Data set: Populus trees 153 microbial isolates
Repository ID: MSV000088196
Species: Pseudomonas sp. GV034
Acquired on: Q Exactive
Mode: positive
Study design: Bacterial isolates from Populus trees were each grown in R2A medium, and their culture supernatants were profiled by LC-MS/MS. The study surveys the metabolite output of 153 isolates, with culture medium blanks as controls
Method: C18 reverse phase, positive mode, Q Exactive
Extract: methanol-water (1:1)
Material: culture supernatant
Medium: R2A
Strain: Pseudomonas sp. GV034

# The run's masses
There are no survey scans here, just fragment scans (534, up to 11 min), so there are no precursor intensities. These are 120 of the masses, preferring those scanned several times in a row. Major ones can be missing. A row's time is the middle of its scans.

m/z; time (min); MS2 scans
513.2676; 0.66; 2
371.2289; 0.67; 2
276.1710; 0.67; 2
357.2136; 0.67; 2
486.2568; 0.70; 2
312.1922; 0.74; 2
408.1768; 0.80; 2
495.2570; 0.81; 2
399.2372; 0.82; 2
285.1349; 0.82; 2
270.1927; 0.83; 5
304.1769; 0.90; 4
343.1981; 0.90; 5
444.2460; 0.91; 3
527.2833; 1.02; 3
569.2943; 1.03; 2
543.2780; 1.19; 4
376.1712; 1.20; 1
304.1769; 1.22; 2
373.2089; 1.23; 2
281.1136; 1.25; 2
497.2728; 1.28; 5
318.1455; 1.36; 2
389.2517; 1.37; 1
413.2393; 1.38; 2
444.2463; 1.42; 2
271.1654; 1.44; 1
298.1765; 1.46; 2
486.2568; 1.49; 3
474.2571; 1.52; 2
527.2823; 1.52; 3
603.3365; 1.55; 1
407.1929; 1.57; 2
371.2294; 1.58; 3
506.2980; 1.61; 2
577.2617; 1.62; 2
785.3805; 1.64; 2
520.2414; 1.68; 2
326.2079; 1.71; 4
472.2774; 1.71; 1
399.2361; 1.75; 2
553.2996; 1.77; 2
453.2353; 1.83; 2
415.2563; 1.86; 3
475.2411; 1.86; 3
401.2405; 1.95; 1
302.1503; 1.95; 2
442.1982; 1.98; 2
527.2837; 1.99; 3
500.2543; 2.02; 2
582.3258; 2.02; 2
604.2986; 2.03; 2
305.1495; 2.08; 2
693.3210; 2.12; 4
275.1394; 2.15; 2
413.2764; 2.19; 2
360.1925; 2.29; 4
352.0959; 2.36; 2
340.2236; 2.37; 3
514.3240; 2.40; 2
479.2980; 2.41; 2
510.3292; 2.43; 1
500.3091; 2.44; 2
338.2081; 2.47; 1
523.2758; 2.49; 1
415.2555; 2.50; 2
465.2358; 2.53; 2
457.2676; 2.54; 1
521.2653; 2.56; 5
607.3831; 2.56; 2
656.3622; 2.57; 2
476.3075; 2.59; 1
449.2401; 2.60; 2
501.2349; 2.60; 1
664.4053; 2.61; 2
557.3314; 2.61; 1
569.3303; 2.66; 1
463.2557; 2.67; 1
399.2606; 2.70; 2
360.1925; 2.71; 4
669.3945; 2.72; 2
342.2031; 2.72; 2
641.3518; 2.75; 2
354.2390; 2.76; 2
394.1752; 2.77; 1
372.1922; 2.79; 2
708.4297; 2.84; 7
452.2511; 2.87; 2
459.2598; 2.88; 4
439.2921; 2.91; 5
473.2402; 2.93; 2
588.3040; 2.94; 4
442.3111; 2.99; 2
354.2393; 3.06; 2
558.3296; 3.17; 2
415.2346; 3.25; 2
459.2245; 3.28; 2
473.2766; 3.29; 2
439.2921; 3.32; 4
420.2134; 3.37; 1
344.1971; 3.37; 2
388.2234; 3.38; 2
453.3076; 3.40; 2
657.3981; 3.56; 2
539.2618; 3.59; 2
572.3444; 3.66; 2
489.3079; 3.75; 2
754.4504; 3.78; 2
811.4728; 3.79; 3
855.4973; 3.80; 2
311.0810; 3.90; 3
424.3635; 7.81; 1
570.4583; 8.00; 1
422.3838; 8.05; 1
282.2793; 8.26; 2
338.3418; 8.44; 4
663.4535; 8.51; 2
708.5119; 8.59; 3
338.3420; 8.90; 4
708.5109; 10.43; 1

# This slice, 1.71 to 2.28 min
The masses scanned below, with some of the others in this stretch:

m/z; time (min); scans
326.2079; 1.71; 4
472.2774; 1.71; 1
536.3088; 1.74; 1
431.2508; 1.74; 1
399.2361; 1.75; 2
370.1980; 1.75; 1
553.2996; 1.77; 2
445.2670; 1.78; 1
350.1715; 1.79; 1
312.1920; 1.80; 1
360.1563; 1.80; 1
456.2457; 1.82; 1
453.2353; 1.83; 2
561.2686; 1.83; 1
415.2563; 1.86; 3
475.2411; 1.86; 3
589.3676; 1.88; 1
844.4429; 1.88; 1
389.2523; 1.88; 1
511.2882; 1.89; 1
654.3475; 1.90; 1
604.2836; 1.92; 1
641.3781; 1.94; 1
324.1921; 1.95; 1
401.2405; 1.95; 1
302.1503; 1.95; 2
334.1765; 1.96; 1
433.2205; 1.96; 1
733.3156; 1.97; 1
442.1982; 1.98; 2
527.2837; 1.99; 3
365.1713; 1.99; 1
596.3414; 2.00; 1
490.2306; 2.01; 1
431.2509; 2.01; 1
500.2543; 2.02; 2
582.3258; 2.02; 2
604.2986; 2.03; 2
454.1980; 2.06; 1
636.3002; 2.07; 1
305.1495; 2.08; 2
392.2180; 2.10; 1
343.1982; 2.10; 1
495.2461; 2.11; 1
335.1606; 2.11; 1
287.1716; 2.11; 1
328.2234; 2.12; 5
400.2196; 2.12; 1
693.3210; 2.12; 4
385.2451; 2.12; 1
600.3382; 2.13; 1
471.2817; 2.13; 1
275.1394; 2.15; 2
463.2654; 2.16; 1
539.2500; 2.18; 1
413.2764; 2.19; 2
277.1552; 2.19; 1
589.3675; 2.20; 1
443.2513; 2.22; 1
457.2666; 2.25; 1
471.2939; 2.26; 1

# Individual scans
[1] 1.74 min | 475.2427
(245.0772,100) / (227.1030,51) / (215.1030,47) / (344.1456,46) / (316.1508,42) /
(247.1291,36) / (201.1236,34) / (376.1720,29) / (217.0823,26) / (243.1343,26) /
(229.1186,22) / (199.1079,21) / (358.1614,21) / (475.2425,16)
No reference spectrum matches. No confident formula.

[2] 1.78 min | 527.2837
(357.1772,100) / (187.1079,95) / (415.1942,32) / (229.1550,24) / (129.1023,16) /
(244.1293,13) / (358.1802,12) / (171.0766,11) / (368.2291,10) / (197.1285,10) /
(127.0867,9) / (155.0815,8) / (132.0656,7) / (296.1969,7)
C23H39N6O8+; most likely C23H38N6O8 as [M+H]+. No structure assigned. This scan alone may not settle the call. Confidence 0.86.
Peaks: m/z 415.1942 C16H27N6O7+ (C7H12O lost); m/z 357.1772 C15H25N4O6+ (C8H14N2O2 lost); m/z 296.1969 C15H26N3O3+; m/z 244.1293 C10H18N3O4+; m/z 229.1550 C11H21N2O3+; m/z 197.1285 C10H17N2O2+; m/z 187.1079 C8H15N2O3+; m/z 171.0766 C7H11N2O3+; m/z 155.0815 C7H11N2O2+; m/z 132.0656 C5H10NO3+; m/z 127.0867 C6H11N2O+

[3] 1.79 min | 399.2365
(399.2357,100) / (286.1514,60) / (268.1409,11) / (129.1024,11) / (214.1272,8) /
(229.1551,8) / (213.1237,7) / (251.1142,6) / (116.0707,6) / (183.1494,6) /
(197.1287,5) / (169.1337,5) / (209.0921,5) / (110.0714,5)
Ion formula probably C17H31N6O5+. Confidence 0.64.
Peaks: m/z 399.2357 precursor; m/z 286.1514 C11H20N5O4+ (C6H11NO lost); m/z 268.1409 C11H18N5O3+ (C6H13NO2 lost); m/z 251.1142 C11H15N4O3+ (C6H16N2O2 lost); m/z 229.1551 C11H21N2O3+ (C6H10N4O2 lost); m/z 213.1237 C10H17N2O3+ (C7H14N4O2 lost); m/z 209.0921 C10H13N2O3+ (C7H18N4O2 lost); m/z 197.1287 C10H17N2O2+; m/z 183.1494 C10H19N2O+; m/z 169.1337 C9H17N2O+; m/z 116.0707 C5H10NO2+; m/z 110.0714 C5H8N3+

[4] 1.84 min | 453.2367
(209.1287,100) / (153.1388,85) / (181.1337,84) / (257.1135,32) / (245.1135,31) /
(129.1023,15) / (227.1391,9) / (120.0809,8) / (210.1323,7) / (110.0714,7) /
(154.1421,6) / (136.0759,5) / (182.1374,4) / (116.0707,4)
C21H33N4O7+; most likely C21H32N4O7 as [M+H]+. No structure assigned. Confidence 0.84.
Peaks: m/z 257.1135 C11H17N2O5+ (C10H16N2O2 lost); m/z 245.1135 C10H17N2O5+; m/z 227.1391 C11H19N2O3+; m/z 209.1287 C11H17N2O2+; m/z 181.1337 C10H17N2O+; m/z 153.1388 C9H17N2+; m/z 136.0759 C8H10NO+; m/z 116.0707 C5H10NO2+; m/z 110.0714 C5H8N3+

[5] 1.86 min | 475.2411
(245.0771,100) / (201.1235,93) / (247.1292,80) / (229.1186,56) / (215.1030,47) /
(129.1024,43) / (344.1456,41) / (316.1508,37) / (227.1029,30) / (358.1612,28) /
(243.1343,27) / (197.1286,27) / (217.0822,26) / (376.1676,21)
C20H35N4O9+; most likely C20H34N4O9 as [M+H]+. No structure assigned. This scan alone may not settle the call. Confidence 0.88.
Peaks: m/z 358.1612 C15H24N3O7+ (C5H11NO2 lost); m/z 344.1456 C14H22N3O7+ (C6H13NO2 lost); m/z 316.1508 C13H22N3O6+ (C7H13NO3 lost); m/z 247.1292 C10H19N2O5+; m/z 245.0771 C9H13N2O6+; m/z 243.1343 C11H19N2O4+; m/z 229.1186 C10H17N2O4+; m/z 227.1029 C10H15N2O4+; m/z 217.0822 C8H13N2O5+; m/z 215.1030 C9H15N2O4+; m/z 201.1235 C9H17N2O3+; m/z 197.1286 C10H17N2O2+

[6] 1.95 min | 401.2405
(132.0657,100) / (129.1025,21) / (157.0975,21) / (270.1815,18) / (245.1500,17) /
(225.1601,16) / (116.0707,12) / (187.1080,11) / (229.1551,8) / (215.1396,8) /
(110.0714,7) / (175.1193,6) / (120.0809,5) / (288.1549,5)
C18H33N4O6+; most likely C18H32N4O6 as [M+H]+. No structure assigned. Confidence 0.96.
Peaks: m/z 288.1549 C12H22N3O5+ (C6H11NO lost); m/z 270.1815 C13H24N3O3+ (C5H9NO3 lost); m/z 245.1500 C11H21N2O4+ (C7H12N2O2 lost); m/z 229.1551 C11H21N2O3+ (C7H12N2O3 lost); m/z 225.1601 C12H21N2O2+ (C6H12N2O4 lost); m/z 215.1396 C10H19N2O3+ (C8H14N2O3 lost); m/z 187.1080 C8H15N2O3+; m/z 175.1193 C6H15N4O2+; m/z 157.0975 C7H13N2O2+; m/z 132.0657 C5H10NO3+; m/z 116.0707 C5H10NO2+; m/z 110.0714 C5H8N3+

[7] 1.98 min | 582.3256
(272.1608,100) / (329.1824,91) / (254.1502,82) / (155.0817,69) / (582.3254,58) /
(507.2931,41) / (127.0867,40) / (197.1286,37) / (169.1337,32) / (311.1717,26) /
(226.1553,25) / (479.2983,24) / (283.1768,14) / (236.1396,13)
C26H44N7O8+; most likely C26H43N7O8 as [M+H]+. No structure assigned. Confidence 0.92.
Peaks: m/z 582.3254 precursor; m/z 507.2931 C24H39N6O6+ (C2H5NO2 lost); m/z 479.2983 C23H39N6O5+ (C3H5NO3 lost); m/z 329.1824 C14H25N4O5+; m/z 311.1717 C14H23N4O4+; m/z 283.1768 C13H23N4O3+; m/z 272.1608 C12H22N3O4+; m/z 254.1502 C12H20N3O3+; m/z 236.1396 C12H18N3O2+; m/z 226.1553 C11H20N3O2+; m/z 197.1286 C10H17N2O2+; m/z 169.1337 C9H17N2O+; m/z 155.0817 C7H11N2O2+; m/z 127.0867 C6H11N2O+

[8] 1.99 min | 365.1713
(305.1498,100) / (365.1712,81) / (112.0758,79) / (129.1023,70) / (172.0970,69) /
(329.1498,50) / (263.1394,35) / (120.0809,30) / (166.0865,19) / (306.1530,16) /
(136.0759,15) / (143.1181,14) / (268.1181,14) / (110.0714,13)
Ion formula C18H25N2O6+; adduct and structure open. Confidence 0.94.
Peaks: m/z 365.1712 precursor; m/z 329.1498 C18H21N2O4+ (2 H2O lost); m/z 305.1498 C16H21N2O4+ (C2H4O2 lost); m/z 268.1181 C13H18NO5+ (C5H7NO lost); m/z 263.1394 C14H19N2O3+ (C4H6O3 lost); m/z 172.0970 C8H14NO3+ (C10H11NO3 lost); m/z 166.0865 C9H12NO2+ (C9H13NO4 lost); m/z 143.1181 C7H15N2O+; m/z 136.0759 C8H10NO+; m/z 112.0758 C6H10NO+

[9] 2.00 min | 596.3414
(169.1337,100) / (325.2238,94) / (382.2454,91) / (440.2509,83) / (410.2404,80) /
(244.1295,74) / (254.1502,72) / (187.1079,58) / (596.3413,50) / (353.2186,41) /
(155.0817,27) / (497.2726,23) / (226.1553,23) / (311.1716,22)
C27H46N7O8+; most likely C27H45N7O8 as [M+H]+. No structure assigned. Confidence 0.96. Class: Polypeptides.
Peaks: m/z 596.3413 precursor; m/z 497.2726 C22H37N6O7+ (C5H9NO lost); m/z 440.2509 C20H34N5O6+ (C7H12N2O2 lost); m/z 410.2404 C19H32N5O5+ (C8H14N2O3 lost); m/z 325.2238 C16H29N4O3+; m/z 254.1502 C12H20N3O3+; m/z 244.1295 C10H18N3O4+; m/z 226.1553 C11H20N3O2+; m/z 187.1079 C8H15N2O3+; m/z 169.1337 C9H17N2O+; m/z 155.0817 C7H11N2O2+
Chance of each structure for C27H45N7O8 [M+H]+: CC(NC(=O)C1CCCN1C(=O)CNC(=O)C(NC(=O)C1CCCN1C(=O)CNC(=O)C(N)C(C)C)C(C)C)C(=O)O (in silico), p=0.13; other, p=0.87

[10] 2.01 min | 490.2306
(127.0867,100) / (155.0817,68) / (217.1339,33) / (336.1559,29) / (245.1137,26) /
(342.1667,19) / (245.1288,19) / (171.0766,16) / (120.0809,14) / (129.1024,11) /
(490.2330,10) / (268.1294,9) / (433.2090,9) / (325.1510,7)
C23H32N5O7+; most likely C23H31N5O7 as [M+H]+. No structure assigned. Confidence 0.90.
Peaks: m/z 490.2330 precursor; m/z 433.2090 C21H29N4O6+ (C2H3NO lost); m/z 342.1667 C15H24N3O6+ (C8H8N2O lost); m/z 336.1559 C16H22N3O5+ (C7H10N2O2 lost); m/z 325.1510 C14H21N4O5+ (C9H11NO2 lost); m/z 268.1294 C12H18N3O4+; m/z 245.1288 C14H17N2O2+; m/z 245.1137 C10H17N2O5+; m/z 217.1339 C13H17N2O+; m/z 171.0766 C7H11N2O3+; m/z 155.0817 C7H11N2O2+; m/z 127.0867 C6H11N2O+

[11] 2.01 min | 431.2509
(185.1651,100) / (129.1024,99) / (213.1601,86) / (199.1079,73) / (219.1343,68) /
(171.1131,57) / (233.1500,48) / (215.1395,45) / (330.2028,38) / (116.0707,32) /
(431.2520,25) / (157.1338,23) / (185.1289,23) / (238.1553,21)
C19H35N4O7+; most likely C19H34N4O7 as [M+H]+. No structure assigned. This scan alone may not settle the call. Confidence 0.92.
Peaks: m/z 431.2520 precursor; m/z 330.2028 C15H28N3O5+ (C4H7NO2 lost); m/z 238.1553 C12H20N3O2+ (C7H15NO5 lost); m/z 233.1500 C10H21N2O4+ (C9H14N2O3 lost); m/z 219.1343 C9H19N2O4+; m/z 215.1395 C10H19N2O3+; m/z 213.1601 C11H21N2O2+; m/z 199.1079 C9H15N2O3+; m/z 185.1651 C10H21N2O+; m/z 185.1289 C9H17N2O2+; m/z 171.1131 C8H15N2O2+; m/z 157.1338 C8H17N2O+; m/z 116.0707 C5H10NO2+

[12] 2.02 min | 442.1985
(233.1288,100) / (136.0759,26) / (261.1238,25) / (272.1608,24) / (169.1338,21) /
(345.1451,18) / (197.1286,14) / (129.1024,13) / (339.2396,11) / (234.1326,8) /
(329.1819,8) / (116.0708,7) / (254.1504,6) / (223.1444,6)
[M+H]+ of C23H27N3O6; a weak lead is Pro-Tyr-Tyr, O=C(O)C(Cc1ccc(O)cc1)NC(=O)C(Cc1ccc(O)cc1)NC(=O)C1CCCN1 or something close to it. Confidence 0.52.
Peaks: m/z 345.1451 C18H21N2O5+ (C5H7NO lost); m/z 272.1608 C12H22N3O4+ (C11H6O2 lost); m/z 261.1238 C14H17N2O3+ (C9H11NO3 lost); m/z 254.1504 C12H20N3O3+ (C11H8O3 lost); m/z 233.1288 C13H17N2O2+; m/z 223.1444 C12H19N2O2+; m/z 197.1286 C10H17N2O2+; m/z 169.1338 C9H17N2O+; m/z 136.0759 C8H10NO+; m/z 116.0708 C5H10NO2+
Chance of each structure for C23H27N3O6 [M+H]+: Pro-Tyr-Tyr, O=C(O)C(Cc1ccc(O)cc1)NC(=O)C(Cc1ccc(O)cc1)NC(=O)C1CCCN1, p=0.38; other, p=0.62

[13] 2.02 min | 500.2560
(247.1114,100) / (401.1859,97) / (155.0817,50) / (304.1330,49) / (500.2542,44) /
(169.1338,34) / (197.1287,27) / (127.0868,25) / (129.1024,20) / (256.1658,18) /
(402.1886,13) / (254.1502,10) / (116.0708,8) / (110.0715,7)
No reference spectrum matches. No confident formula. Fragments with one fitting formula: 169.1338 C9H17N2O+, 155.0817 C7H11N2O2+, 127.0868 C6H11N2O+, 116.0708 C5H10NO2+, 110.0715 C5H8N3+.

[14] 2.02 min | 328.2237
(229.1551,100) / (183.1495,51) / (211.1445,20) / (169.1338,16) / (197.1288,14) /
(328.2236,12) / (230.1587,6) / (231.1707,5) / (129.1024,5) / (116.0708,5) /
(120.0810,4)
C16H30N3O4+; most likely C16H29N3O4 as [M+H]+. No structure assigned. Confidence 0.98.
Peaks: m/z 328.2236 precursor; m/z 231.1707 C11H23N2O3+ (C5H7NO lost); m/z 229.1551 C11H21N2O3+ (C5H9NO lost); m/z 211.1445 C11H19N2O2+ (C5H11NO2 lost); m/z 197.1288 C10H17N2O2+ (C6H13NO2 lost); m/z 183.1495 C10H19N2O+ (C6H11NO3 lost); m/z 169.1338 C9H17N2O+ (C7H13NO3 lost); m/z 116.0708 C5H10NO2+
Chance of each structure for C16H29N3O4 [M+H]+: Diprotin B, CC(C)CC(NC(=O)C1CCCN1C(=O)C(N)C(C)C)C(=O)O, p=0.19; CCC(C)C(NC(=O)C1CCCN1C(=O)C(N)C(C)C)C(=O)O, p=0.09; other, p=0.72

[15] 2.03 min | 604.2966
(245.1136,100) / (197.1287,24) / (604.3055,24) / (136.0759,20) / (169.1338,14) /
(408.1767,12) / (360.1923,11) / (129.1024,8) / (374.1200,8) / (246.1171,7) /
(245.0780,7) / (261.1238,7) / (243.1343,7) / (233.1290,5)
C29H42N5O9+; most likely C29H41N5O9 as [M+H]+. No structure assigned. Confidence 0.98.
Peaks: m/z 408.1767 C19H26N3O7+ (C10H16N2O2 lost); m/z 374.1200 C14H20N3O9+; m/z 360.1923 C19H26N3O4+; m/z 261.1238 C14H17N2O3+; m/z 245.1136 C10H17N2O5+; m/z 245.0780 C9H13N2O6+; m/z 243.1343 C11H19N2O4+; m/z 233.1290 C13H17N2O2+; m/z 197.1287 C10H17N2O2+; m/z 169.1338 C9H17N2O+; m/z 136.0759 C8H10NO+
Chance of each structure for C29H41N5O9 [M+H]+: CC(C)C(N)C(=O)N1CCCC1C(=O)NC(Cc1ccc(O)cc1)C(=O)N1CCCC1C(=O)NC(CCC(=O)O)C(=O)O (in silico), p=0.22; other, p=0.78

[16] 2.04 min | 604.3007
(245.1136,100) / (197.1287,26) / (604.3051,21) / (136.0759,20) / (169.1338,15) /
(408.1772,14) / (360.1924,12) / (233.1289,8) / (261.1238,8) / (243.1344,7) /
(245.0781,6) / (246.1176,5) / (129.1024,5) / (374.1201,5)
C29H42N5O9+; most likely C29H41N5O9 as [M+H]+. No structure assigned. Confidence 0.90. Class: Polypeptides. This scan alone may not settle the call.
Peaks: m/z 604.3051 precursor; m/z 408.1772 C19H26N3O7+ (C10H16N2O2 lost); m/z 374.1201 C14H20N3O9+; m/z 360.1924 C19H26N3O4+; m/z 261.1238 C14H17N2O3+; m/z 245.1136 C10H17N2O5+; m/z 243.1344 C11H19N2O4+; m/z 233.1289 C13H17N2O2+; m/z 197.1287 C10H17N2O2+; m/z 169.1338 C9H17N2O+; m/z 136.0759 C8H10NO+
Chance of each structure for C29H41N5O9 [M+H]+: CC(C)C(N)C(=O)N1CCCC1C(=O)NC(Cc1ccc(O)cc1)C(=O)N1CCCC1C(=O)NC(CCC(=O)O)C(=O)O (in silico), p=0.18; other, p=0.82

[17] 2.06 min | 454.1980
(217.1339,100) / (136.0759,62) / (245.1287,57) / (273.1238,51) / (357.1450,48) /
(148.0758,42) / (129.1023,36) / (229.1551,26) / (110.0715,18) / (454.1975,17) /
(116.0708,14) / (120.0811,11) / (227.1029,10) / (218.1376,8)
C24H28N3O6+; most likely C24H27N3O6 as [M+H]+. No structure assigned. Confidence 0.95.
Peaks: m/z 454.1975 precursor; m/z 357.1450 C19H21N2O5+ (C5H7NO lost); m/z 273.1238 C15H17N2O3+ (C9H11NO3 lost); m/z 245.1287 C14H17N2O2+; m/z 229.1551 C11H21N2O3+; m/z 227.1029 C10H15N2O4+; m/z 217.1339 C13H17N2O+; m/z 148.0758 C9H10NO+; m/z 136.0759 C8H10NO+; m/z 116.0708 C5H10NO2+; m/z 110.0715 C5H8N3+

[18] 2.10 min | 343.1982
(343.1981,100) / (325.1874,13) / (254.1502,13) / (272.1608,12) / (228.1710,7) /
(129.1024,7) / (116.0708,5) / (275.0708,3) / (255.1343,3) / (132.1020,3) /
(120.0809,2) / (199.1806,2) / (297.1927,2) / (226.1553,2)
Ion formula probably C15H27N4O5+. Confidence 0.81.
Peaks: m/z 343.1981 precursor; m/z 325.1874 C15H25N4O4+ (H2O lost); m/z 297.1927 C14H25N4O3+ (CH2O2 lost); m/z 272.1608 C12H22N3O4+ (C3H5NO lost); m/z 255.1343 C12H19N2O4+ (C3H8N2O lost); m/z 254.1502 C12H20N3O3+ (C3H7NO2 lost); m/z 228.1710 C11H22N3O2+ (C4H5NO3 lost); m/z 226.1553 C11H20N3O2+ (C4H7NO3 lost); m/z 199.1806 C11H23N2O+ (C4H4N2O4 lost); m/z 132.1020 C6H14NO2+; m/z 116.0708 C5H10NO2+

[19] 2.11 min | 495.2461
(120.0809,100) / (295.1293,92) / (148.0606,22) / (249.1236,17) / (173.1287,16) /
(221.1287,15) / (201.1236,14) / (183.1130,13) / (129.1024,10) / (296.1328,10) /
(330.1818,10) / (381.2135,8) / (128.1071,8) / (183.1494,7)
C23H35N4O8+; most likely C23H34N4O8 as [M+H]+. No structure assigned. Confidence 1.00.
Peaks: m/z 381.2135 C18H29N4O5+ (C5H6O3 lost); m/z 330.1818 C18H24N3O3+ (C5H11NO5 lost); m/z 295.1293 C14H19N2O5+; m/z 249.1236 C13H17N2O3+; m/z 221.1287 C12H17N2O2+; m/z 201.1236 C9H17N2O3+; m/z 183.1494 C10H19N2O+; m/z 183.1130 C9H15N2O2+; m/z 173.1287 C8H17N2O2+; m/z 148.0606 C5H10NO4+; m/z 128.1071 C7H14NO+

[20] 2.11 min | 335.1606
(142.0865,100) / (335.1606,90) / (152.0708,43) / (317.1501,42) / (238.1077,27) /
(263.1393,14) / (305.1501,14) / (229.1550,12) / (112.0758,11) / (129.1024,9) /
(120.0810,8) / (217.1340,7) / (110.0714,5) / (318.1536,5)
C17H23N2O5+; most likely C17H22N2O5 as [M+H]+. No structure assigned. Confidence 0.98.
Peaks: m/z 335.1606 precursor; m/z 317.1501 C17H21N2O4+ (H2O lost); m/z 305.1501 C16H21N2O4+ (CH2O lost); m/z 263.1393 C14H19N2O3+ (C3H4O2 lost); m/z 238.1077 C12H16NO4+ (C5H7NO lost); m/z 217.1340 C13H17N2O+ (C4H6O4 lost); m/z 152.0708 C8H10NO2+ (C9H13NO3 lost); m/z 142.0865 C7H12NO2+ (C10H11NO3 lost); m/z 112.0758 C6H10NO+

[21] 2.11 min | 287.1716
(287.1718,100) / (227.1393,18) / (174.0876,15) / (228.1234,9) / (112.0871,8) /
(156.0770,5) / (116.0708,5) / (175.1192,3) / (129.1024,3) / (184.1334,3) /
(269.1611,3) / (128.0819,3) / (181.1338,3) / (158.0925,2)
C12H23N4O4+; most likely C12H22N4O4 as [M+H]+. No structure assigned. Confidence 0.98.
Peaks: m/z 287.1718 precursor; m/z 269.1611 C12H21N4O3+ (H2O lost); m/z 228.1234 C11H18NO4+ (CH5N3 lost); m/z 227.1393 C11H19N2O3+ (CH4N2O lost); m/z 184.1334 C10H18NO2+ (C2H5N3O2 lost); m/z 181.1338 C10H17N2O+ (C2H6N2O3 lost); m/z 175.1192 C6H15N4O2+ (C6H8O2 lost); m/z 174.0876 C6H12N3O3+ (C6H11NO lost); m/z 158.0925 C6H12N3O2+ (C6H11NO2 lost); m/z 156.0770 C6H10N3O2+ (C6H13NO2 lost); m/z 128.0819 C5H10N3O+ (C7H13NO3 lost); m/z 116.0708 C5H10NO2+ (C7H13N3O2 lost); m/z 112.0871 C5H10N3+ (C7H13NO4 lost)

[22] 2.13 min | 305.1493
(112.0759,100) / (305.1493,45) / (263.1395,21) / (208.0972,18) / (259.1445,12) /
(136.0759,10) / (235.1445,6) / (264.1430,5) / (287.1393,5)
C16H21N2O4+; most likely C16H20N2O4 as [M+H]+. No structure assigned. Confidence 0.75.
Peaks: m/z 305.1493 precursor; m/z 287.1393 C16H19N2O3+ (H2O lost); m/z 263.1395 C14H19N2O3+ (C2H2O lost); m/z 259.1445 C15H19N2O2+ (CH2O2 lost); m/z 235.1445 C13H19N2O2+ (C3H2O2 lost); m/z 208.0972 C11H14NO3+ (C5H7NO lost); m/z 136.0759 C8H10NO+ (C8H11NO3 lost); m/z 112.0759 C6H10NO+ (C10H11NO3 lost)
Chance of each structure for C16H20N2O4 [M+H]+: CC(=O)N1CCCC1C(=O)NC(Cc1ccccc1)C(=O)O, p=0.22; other, p=0.78

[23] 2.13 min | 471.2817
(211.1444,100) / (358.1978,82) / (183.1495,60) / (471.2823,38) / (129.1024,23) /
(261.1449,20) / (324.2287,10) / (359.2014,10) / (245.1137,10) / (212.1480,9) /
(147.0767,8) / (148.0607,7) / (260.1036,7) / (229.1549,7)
C22H39N4O7+; most likely C22H38N4O7 as [M+H]+. No structure assigned. Confidence 0.97. Class: Polypeptides.
Peaks: m/z 471.2823 precursor; m/z 358.1978 C16H28N3O6+ (C6H11NO lost); m/z 324.2287 C17H30N3O3+ (C5H9NO4 lost); m/z 261.1449 C11H21N2O5+; m/z 245.1137 C10H17N2O5+; m/z 229.1549 C11H21N2O3+; m/z 211.1444 C11H19N2O2+; m/z 183.1495 C10H19N2O+; m/z 148.0607 C5H10NO4+; m/z 147.0767 C5H11N2O3+

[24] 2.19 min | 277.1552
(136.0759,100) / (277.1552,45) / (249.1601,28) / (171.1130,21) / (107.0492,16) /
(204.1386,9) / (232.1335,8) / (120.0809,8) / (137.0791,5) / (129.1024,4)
Ion formula C15H21N2O3+; adduct and structure open. Confidence 1.00. Class: Carboxylic acids and derivatives.
Peaks: m/z 277.1552 precursor; m/z 249.1601 C14H21N2O2+ (CO lost); m/z 232.1335 C14H18NO2+ (CH3NO lost); m/z 204.1386 C13H18NO+ (C2H3NO2 lost); m/z 171.1130 C8H15N2O2+ (C7H6O lost); m/z 136.0759 C8H10NO+ (C7H11NO2 lost); m/z 107.0492 C7H7O+ (C8H14N2O2 lost)

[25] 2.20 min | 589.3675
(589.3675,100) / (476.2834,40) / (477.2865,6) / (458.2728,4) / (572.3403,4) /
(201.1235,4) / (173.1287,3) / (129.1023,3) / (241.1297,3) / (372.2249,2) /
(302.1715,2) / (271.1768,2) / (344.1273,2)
C25H49N8O8+; most likely C25H48N8O8 as [M+H]+. No structure assigned. Confidence 0.96.
Peaks: m/z 589.3675 precursor; m/z 572.3403 C25H46N7O8+ (NH3 lost); m/z 476.2834 C19H38N7O7+ (C6H11NO lost); m/z 458.2728 C19H36N7O6+ (C6H13NO2 lost); m/z 372.2249 C16H30N5O5+; m/z 271.1768 C12H23N4O3+; m/z 241.1297 C10H17N4O3+; m/z 201.1235 C9H17N2O3+; m/z 173.1287 C8H17N2O2+

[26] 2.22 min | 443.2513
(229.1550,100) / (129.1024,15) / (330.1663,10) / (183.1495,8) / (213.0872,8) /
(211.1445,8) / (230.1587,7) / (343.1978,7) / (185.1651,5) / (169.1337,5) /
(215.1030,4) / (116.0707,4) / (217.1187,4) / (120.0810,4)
C20H35N4O7+; most likely C20H34N4O7 as [M+H]+. No structure assigned. Confidence 0.98.
Peaks: m/z 343.1978 C15H27N4O5+ (C5H8O2 lost); m/z 330.1663 C14H24N3O6+ (C6H11NO lost); m/z 229.1550 C11H21N2O3+; m/z 217.1187 C9H17N2O4+; m/z 215.1030 C9H15N2O4+; m/z 213.0872 C9H13N2O4+; m/z 211.1445 C11H19N2O2+; m/z 185.1651 C10H21N2O+; m/z 183.1495 C10H19N2O+; m/z 169.1337 C9H17N2O+; m/z 116.0707 C5H10NO2+

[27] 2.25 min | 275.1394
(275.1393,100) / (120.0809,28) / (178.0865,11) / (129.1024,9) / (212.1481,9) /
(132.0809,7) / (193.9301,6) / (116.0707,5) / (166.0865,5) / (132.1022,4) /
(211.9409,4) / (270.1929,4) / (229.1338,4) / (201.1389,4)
C15H19N2O3+; most likely C15H18N2O3 as [M+H]+. No structure assigned. Confidence 0.83.
Peaks: m/z 275.1393 precursor; m/z 229.1338 C14H17N2O+ (CH2O2 lost); m/z 201.1389 C13H17N2+ (C2H2O3 lost); m/z 178.0865 C10H12NO2+ (C5H7NO lost); m/z 166.0865 C9H12NO2+ (C6H7NO lost); m/z 132.1022 C6H14NO2+ (C9H5NO lost); m/z 132.0809 C9H10N+ (C6H9NO3 lost); m/z 116.0707 C5H10NO2+ (C10H9NO lost)
Chance of each structure for C15H18N2O3 [M+H]+: O=C(O)C1CCCN1C(=O)C1Cc2ccccc2CN1, p=0.10; other, p=0.90

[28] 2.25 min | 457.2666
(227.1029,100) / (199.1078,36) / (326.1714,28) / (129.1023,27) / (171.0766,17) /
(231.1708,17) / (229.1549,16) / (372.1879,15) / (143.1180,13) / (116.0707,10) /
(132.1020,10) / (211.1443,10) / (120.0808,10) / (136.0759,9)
C21H37N4O7+; most likely C21H36N4O7 as [M+H]+. No structure assigned. Confidence 0.94.
Peaks: m/z 326.1714 C15H24N3O5+ (C6H13NO2 lost); m/z 231.1708 C11H23N2O3+; m/z 229.1549 C11H21N2O3+; m/z 227.1029 C10H15N2O4+; m/z 211.1443 C11H19N2O2+; m/z 199.1078 C9H15N2O3+; m/z 171.0766 C7H11N2O3+; m/z 143.1180 C7H15N2O+; m/z 136.0759 C8H10NO+; m/z 132.1020 C6H14NO2+; m/z 116.0707 C5H10NO2+

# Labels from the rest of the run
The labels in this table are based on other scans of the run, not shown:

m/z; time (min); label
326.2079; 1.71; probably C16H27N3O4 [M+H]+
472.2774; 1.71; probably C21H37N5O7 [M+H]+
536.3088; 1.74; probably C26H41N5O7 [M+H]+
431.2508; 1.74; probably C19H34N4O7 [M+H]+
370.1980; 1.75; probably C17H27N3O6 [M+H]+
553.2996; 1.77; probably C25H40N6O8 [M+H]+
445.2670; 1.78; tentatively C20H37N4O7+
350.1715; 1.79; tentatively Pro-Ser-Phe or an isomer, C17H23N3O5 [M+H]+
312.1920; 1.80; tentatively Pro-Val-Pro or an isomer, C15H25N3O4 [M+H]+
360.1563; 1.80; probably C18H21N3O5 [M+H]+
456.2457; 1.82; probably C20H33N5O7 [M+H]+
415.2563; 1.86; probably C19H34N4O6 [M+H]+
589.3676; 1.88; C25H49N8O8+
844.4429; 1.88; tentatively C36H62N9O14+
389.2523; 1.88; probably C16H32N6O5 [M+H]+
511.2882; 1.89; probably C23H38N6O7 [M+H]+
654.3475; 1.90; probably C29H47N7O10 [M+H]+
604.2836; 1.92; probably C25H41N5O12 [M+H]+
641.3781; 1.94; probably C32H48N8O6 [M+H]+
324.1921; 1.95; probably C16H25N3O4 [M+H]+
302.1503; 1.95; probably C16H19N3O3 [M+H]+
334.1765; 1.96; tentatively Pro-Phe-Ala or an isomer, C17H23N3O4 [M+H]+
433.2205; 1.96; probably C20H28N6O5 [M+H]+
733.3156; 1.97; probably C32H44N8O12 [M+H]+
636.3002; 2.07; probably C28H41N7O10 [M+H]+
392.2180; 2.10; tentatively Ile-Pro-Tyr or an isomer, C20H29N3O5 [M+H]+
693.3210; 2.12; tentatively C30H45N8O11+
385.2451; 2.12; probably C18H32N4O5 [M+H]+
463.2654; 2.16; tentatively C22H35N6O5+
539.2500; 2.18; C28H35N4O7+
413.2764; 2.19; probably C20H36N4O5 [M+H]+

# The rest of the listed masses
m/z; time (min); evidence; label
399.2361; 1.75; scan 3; tentatively C17H31N6O5+
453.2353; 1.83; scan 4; probably C21H32N4O7 [M+H]+
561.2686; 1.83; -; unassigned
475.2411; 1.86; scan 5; probably C20H34N4O9 [M+H]+
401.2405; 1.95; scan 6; probably C18H32N4O6 [M+H]+
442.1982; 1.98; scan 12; tentatively Pro-Tyr-Tyr or an isomer, C23H27N3O6 [M+H]+
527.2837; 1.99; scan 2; probably C23H38N6O8 [M+H]+
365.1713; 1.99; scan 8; C18H25N2O6+
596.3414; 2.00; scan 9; probably C27H45N7O8 [M+H]+
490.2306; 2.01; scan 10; probably C23H31N5O7 [M+H]+
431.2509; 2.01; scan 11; probably C19H34N4O7 [M+H]+
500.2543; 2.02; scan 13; unassigned
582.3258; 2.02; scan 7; probably C26H43N7O8 [M+H]+
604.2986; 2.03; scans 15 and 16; probably C29H41N5O9 [M+H]+
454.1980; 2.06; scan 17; probably C24H27N3O6 [M+H]+
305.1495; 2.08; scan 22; probably C16H20N2O4 [M+H]+
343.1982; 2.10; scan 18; tentatively C15H27N4O5+
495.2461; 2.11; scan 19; probably C23H34N4O8 [M+H]+
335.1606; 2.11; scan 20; probably C17H22N2O5 [M+H]+
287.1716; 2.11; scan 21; probably C12H22N4O4 [M+H]+
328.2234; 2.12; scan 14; probably C16H29N3O4 [M+H]+
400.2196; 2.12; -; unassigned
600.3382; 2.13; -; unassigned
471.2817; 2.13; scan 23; probably C22H38N4O7 [M+H]+
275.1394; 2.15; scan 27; probably C15H18N2O3 [M+H]+
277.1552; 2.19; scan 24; C15H21N2O3+
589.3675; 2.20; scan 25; probably C25H48N8O8 [M+H]+
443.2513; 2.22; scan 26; probably C20H34N4O7 [M+H]+
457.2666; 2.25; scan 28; probably C21H36N4O7 [M+H]+
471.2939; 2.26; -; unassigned